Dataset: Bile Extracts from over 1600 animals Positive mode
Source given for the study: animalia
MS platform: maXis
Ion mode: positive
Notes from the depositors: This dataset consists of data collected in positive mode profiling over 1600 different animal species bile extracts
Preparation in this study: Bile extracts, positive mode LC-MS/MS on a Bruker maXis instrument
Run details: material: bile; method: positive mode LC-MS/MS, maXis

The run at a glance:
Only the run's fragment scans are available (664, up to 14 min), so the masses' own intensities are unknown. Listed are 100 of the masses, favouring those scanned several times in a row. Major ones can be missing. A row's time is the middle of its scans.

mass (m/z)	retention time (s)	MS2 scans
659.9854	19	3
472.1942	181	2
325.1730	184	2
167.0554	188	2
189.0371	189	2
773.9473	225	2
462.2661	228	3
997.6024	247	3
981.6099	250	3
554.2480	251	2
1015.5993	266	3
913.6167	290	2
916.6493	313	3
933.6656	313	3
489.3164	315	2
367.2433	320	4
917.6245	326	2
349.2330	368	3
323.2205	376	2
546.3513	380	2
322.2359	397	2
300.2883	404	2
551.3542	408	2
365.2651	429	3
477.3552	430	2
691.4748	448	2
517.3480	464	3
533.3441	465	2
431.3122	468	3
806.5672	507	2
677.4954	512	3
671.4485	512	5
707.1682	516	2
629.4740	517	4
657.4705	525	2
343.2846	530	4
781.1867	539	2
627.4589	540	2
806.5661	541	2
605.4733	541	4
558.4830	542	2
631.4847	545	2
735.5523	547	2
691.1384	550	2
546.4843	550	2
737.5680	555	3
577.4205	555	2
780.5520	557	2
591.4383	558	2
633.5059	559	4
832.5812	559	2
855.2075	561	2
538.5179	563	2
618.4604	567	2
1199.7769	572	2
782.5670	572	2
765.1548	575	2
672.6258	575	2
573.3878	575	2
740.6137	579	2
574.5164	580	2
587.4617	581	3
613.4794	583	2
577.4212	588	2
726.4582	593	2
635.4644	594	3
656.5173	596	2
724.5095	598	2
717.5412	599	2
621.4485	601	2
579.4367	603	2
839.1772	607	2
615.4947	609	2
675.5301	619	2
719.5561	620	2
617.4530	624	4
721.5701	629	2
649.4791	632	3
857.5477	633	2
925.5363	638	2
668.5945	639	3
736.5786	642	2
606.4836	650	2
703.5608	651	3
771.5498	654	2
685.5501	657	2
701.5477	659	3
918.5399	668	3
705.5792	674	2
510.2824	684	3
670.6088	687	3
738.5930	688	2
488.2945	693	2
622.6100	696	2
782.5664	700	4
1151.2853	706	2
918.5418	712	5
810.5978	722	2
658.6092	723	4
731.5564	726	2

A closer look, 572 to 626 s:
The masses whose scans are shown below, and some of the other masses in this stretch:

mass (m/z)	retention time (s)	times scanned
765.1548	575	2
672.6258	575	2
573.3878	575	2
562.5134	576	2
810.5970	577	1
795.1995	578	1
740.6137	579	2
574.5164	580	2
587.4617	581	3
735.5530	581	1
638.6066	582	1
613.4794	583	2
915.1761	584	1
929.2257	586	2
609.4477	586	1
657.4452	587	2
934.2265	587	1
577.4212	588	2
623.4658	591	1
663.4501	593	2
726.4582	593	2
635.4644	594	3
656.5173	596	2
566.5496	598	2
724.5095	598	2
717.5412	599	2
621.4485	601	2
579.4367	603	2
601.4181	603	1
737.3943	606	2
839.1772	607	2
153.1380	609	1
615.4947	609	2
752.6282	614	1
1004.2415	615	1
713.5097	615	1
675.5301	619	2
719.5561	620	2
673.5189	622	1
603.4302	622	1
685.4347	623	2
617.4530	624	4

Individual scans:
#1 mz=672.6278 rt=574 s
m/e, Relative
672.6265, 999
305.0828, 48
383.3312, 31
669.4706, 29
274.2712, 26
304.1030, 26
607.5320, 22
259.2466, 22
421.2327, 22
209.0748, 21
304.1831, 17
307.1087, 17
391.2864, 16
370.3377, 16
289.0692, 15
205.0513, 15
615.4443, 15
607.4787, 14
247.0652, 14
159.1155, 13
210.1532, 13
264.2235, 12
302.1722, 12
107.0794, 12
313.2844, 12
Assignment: Best ion formula, uncertain: C42H83NNaO3+. Another ion of the same compound would help confirm this.

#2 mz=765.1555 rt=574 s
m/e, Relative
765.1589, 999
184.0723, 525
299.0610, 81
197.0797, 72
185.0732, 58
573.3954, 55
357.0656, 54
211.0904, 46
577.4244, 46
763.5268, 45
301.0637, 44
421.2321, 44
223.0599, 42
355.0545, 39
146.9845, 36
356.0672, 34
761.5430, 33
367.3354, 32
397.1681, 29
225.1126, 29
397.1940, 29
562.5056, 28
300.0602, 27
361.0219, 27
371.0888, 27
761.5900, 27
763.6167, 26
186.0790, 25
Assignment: Likely siloxane background ion. A better scan would help confirm this. Estimated probability 0.93.

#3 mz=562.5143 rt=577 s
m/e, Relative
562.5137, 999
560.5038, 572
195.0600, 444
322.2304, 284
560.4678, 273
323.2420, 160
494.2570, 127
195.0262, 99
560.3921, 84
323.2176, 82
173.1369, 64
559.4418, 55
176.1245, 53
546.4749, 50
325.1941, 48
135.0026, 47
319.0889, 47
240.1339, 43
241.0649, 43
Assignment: Best ion formula, uncertain: C36H68NO3+. A better scan would help confirm this.

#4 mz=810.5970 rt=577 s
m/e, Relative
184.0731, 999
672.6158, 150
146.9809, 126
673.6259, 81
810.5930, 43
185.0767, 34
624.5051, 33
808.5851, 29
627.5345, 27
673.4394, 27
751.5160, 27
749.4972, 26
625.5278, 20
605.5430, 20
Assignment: Lipid PC 38:4 (C46H84NO8P, [M+H]+); chains and positions are not fixed. Estimated probability 0.91.
Assigned peaks: 184.0731 C5H15NO4P+; 810.5930 precursor

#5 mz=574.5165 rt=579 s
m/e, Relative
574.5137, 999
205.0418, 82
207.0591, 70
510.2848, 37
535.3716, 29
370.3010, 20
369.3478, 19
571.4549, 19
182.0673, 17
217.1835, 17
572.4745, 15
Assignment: Composition C35H69NNaO3+; not identified further. Another ion of the same compound would help confirm this.

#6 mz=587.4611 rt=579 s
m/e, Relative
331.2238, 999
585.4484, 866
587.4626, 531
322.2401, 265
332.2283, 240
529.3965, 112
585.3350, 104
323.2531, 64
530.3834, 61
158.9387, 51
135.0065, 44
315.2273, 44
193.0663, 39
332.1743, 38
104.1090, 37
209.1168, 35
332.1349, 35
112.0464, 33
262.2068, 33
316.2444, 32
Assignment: Likely formula C35H64O5 ([M+Na]+, ion C35H64NaO5+).

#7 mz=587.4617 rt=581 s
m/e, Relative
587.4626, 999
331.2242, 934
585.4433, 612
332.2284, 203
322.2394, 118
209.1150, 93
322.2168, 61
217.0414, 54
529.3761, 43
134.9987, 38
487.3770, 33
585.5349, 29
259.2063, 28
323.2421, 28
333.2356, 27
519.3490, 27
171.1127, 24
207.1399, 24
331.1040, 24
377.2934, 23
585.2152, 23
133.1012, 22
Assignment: Likely formula C35H64O5 ([M+Na]+, ion C35H64NaO5+). Estimated probability 0.85.
Assigned peaks: 331.2242 C19H32NaO3+; 587.4626 precursor

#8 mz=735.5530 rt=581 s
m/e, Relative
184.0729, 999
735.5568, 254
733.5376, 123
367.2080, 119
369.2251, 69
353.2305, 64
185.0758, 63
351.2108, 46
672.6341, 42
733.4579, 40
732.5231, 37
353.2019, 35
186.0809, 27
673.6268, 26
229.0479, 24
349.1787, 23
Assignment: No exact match. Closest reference: PC 32:0 ([M+H]+ 734.5694), shifted by +0.9840 (+O -HN). 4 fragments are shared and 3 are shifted. So [M+H]+ of C40H79O9P. The scaffold is a hypothesis.

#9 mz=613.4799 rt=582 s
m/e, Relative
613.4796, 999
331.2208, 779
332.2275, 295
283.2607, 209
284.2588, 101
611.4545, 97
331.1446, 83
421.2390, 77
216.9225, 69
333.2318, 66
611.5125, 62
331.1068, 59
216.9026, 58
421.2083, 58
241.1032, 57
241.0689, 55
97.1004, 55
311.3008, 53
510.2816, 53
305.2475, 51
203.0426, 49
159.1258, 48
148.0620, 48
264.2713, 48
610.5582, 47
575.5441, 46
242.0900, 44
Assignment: Best ion formula, uncertain: C37H66NaO5+. Another ion of the same compound would help confirm this. Estimated probability 0.74.
Assigned peaks: 97.1004 C7H13+; 241.1032 C10H18NaO5+; 283.2607 C18H35O2+; 305.2475 C20H33O2+; 331.2208 C19H32NaO3+; 613.4796 precursor

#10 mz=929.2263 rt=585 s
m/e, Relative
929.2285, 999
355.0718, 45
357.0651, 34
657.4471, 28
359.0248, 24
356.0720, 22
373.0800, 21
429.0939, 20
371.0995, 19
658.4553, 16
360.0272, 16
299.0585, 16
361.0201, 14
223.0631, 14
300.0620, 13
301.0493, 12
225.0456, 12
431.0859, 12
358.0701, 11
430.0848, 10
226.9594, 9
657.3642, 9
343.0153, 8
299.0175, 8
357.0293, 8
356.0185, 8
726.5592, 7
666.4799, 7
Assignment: Likely siloxane background ion. A better scan would help confirm this. Estimated probability 0.93.

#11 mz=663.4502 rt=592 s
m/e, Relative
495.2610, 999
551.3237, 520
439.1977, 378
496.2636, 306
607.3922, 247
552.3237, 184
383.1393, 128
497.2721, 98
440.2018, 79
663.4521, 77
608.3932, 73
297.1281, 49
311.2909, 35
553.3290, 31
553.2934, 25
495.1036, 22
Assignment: [M+H]+ of C42H63O4P, probably Tris(2,4-di-tert-butylphenyl)phosphate, CC(C)(C)c1ccc(OP(=O)(Oc2ccc(C(C)(C)C)cc2C(C)(C)C)Oc2ccc(C(C)(C)C)cc2C(C)(C)C)c(C(C)(C)C)c1. Estimated probability 0.84. Likely class: Organic phosphoric acids and derivatives.
Assigned peaks: 297.1281 C22H17O+; 383.1393 C22H24O4P+; 495.2610 C30H40O4P+; 551.3237 C34H48O4P+; 607.3922 C38H56O4P+ (C4H8 lost); 663.4521 precursor
Structure candidates for C42H63O4P [M+H]+, most likely first: 0.84 Tris(2,4-di-tert-butylphenyl)phosphate, CC(C)(C)c1ccc(OP(=O)(Oc2ccc(C(C)(C)C)cc2C(C)(C)C)Oc2ccc(C(C)(C)C)cc2C(C)(C)C)c(C(C)(C)C)c1; 0.16 something else

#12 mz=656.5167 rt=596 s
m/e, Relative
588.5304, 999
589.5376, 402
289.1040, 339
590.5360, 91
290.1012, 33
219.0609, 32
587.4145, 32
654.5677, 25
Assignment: Likely inorganic or metal-containing ion. Estimated probability 0.80.

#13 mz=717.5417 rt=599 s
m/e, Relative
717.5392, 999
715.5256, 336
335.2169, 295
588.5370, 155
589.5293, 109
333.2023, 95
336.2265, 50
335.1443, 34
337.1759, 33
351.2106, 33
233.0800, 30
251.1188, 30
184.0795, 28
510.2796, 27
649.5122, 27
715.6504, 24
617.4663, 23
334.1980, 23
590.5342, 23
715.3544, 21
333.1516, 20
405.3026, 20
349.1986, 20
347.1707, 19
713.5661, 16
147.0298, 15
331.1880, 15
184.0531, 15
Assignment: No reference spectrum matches. Ranked ion formulas (unconfirmed): C39H77N2O7S+, score 0.08.

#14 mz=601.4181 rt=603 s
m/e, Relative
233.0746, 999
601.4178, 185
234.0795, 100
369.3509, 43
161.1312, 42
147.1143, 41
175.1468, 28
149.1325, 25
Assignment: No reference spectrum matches. Ranked ion formulas (unconfirmed): C35H57N2O6+, score 0.26.

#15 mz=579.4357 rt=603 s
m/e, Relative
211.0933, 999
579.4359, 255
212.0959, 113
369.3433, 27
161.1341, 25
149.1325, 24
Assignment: [M+Na]+ of C36H60O4; a weak lead is CC(C)CCCC(C)C1CCC2C3CC=C4CC(OC(=O)CCCCCCCC(=O)O)CCC4(C)C3CCC12C or something close to it. Estimated probability 0.51. Likely class: Steroids and steroid derivatives.
Assigned peaks: 211.0933 C9H16NaO4+; 579.4359 precursor
Structure candidates for C36H60O4 [M+Na]+, most likely first: 0.46 CC(C)CCCC(C)C1CCC2C3CC=C4CC(OC(=O)CCCCCCCC(=O)O)CCC4(C)C3CCC12C; 0.06 COC(=O)CC(CC(C)C)C(=O)OC1CCC2(C)C(=CCC3C2CCC2(C)C(C(C)CCCC(C)C)CCC32)C1; 0.48 something else

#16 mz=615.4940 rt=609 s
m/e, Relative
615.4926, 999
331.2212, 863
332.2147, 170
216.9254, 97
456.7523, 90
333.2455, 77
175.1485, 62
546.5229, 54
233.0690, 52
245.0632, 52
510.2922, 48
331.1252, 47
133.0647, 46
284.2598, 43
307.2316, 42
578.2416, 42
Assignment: Best ion formula, uncertain: C37H68NaO5+.
Assigned peaks: 133.0647 C9H9O+; 175.1485 C13H19+; 331.2212 C19H32NaO3+; 615.4926 precursor

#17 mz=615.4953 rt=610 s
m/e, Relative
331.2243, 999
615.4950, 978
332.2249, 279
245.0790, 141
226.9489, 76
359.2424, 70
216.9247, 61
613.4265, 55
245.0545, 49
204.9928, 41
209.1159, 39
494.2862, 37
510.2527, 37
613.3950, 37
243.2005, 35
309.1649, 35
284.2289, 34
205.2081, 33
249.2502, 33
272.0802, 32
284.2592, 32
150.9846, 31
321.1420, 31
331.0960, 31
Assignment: Best ion formula, uncertain: C37H68NaO5+.

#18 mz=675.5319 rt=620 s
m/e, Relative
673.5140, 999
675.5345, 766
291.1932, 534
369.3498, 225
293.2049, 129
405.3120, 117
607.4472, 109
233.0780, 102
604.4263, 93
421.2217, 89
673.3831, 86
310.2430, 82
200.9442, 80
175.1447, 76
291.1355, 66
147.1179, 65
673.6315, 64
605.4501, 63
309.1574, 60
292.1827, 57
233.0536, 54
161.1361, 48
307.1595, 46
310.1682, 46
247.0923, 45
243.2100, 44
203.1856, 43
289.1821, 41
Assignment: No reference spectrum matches. Ranked ion formulas (unconfirmed): C37H75N2O6S+, score 0.10.

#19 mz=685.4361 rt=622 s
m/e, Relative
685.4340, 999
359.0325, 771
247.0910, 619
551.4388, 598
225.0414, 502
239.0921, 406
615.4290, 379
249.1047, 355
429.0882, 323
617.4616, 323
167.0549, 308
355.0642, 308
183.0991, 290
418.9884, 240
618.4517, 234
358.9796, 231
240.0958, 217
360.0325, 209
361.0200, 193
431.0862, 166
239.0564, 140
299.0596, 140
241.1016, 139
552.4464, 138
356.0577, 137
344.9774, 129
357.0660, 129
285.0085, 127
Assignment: Likely siloxane background ion. A better scan would help confirm this. Estimated probability 0.93.

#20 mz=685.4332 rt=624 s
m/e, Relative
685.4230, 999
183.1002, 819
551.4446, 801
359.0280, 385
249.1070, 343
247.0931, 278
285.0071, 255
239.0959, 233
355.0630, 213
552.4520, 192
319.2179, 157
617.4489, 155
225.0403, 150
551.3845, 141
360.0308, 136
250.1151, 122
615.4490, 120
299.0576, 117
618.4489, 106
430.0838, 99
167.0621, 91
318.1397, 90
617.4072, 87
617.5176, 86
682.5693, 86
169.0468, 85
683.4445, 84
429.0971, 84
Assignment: Likely siloxane background ion. A better scan would help confirm this. Estimated probability 0.93.

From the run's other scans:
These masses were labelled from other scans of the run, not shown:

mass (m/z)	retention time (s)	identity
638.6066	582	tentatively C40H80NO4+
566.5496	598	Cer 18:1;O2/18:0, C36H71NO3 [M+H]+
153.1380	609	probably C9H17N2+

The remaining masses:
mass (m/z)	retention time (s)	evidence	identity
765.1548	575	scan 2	probably a siloxane background ion
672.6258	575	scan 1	tentatively C42H83NNaO3+
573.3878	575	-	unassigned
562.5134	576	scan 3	tentatively C36H68NO3+
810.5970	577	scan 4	PC 38:4, C46H84NO8P [M+H]+
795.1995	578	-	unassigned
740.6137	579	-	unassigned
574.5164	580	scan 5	probably C35H69NNaO3+
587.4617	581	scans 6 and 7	probably C35H64O5 [M+Na]+
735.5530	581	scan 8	probably C40H79O9P [M+H]+
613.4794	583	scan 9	tentatively C37H66NaO5+
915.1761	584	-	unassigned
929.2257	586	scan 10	probably a siloxane background ion
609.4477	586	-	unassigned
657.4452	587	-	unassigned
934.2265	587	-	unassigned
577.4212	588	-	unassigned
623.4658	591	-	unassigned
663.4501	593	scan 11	likely Tris(2,4-di-tert-butylphenyl)phosphate, C42H63O4P [M+H]+, usually a lab contaminant
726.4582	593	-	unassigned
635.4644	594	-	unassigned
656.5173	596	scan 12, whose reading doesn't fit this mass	unassigned
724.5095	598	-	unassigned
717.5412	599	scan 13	unassigned
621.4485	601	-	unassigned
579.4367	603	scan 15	tentatively CC(C)CCCC(C)C1CCC2C3CC=C4CC(OC(=O)CCCCCCCC(=O)O)CCC4(C)C3CCC12C or an isomer, C36H60O4 [M+Na]+
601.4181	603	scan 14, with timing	probably [M+2Na-H]+ of the molecule that gives 579.4367 (C36H60O4)
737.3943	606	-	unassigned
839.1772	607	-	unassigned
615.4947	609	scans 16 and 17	tentatively C37H68NaO5+
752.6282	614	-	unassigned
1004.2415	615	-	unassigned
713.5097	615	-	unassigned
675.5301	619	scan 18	unassigned
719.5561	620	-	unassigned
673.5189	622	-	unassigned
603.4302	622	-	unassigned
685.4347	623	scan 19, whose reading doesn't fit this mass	unassigned
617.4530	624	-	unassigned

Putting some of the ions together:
- At 603 s, 2 masses probably come from one molecule, tentatively CC(C)CCCC(C)C1CCC2C3CC=C4CC(OC(=O)CCCCCCCC(=O)O)CCC4(C)C3CCC12C or an isomer (C36H60O4): 579.4367 [M+Na]+ and 601.4181 [M+2Na-H]+.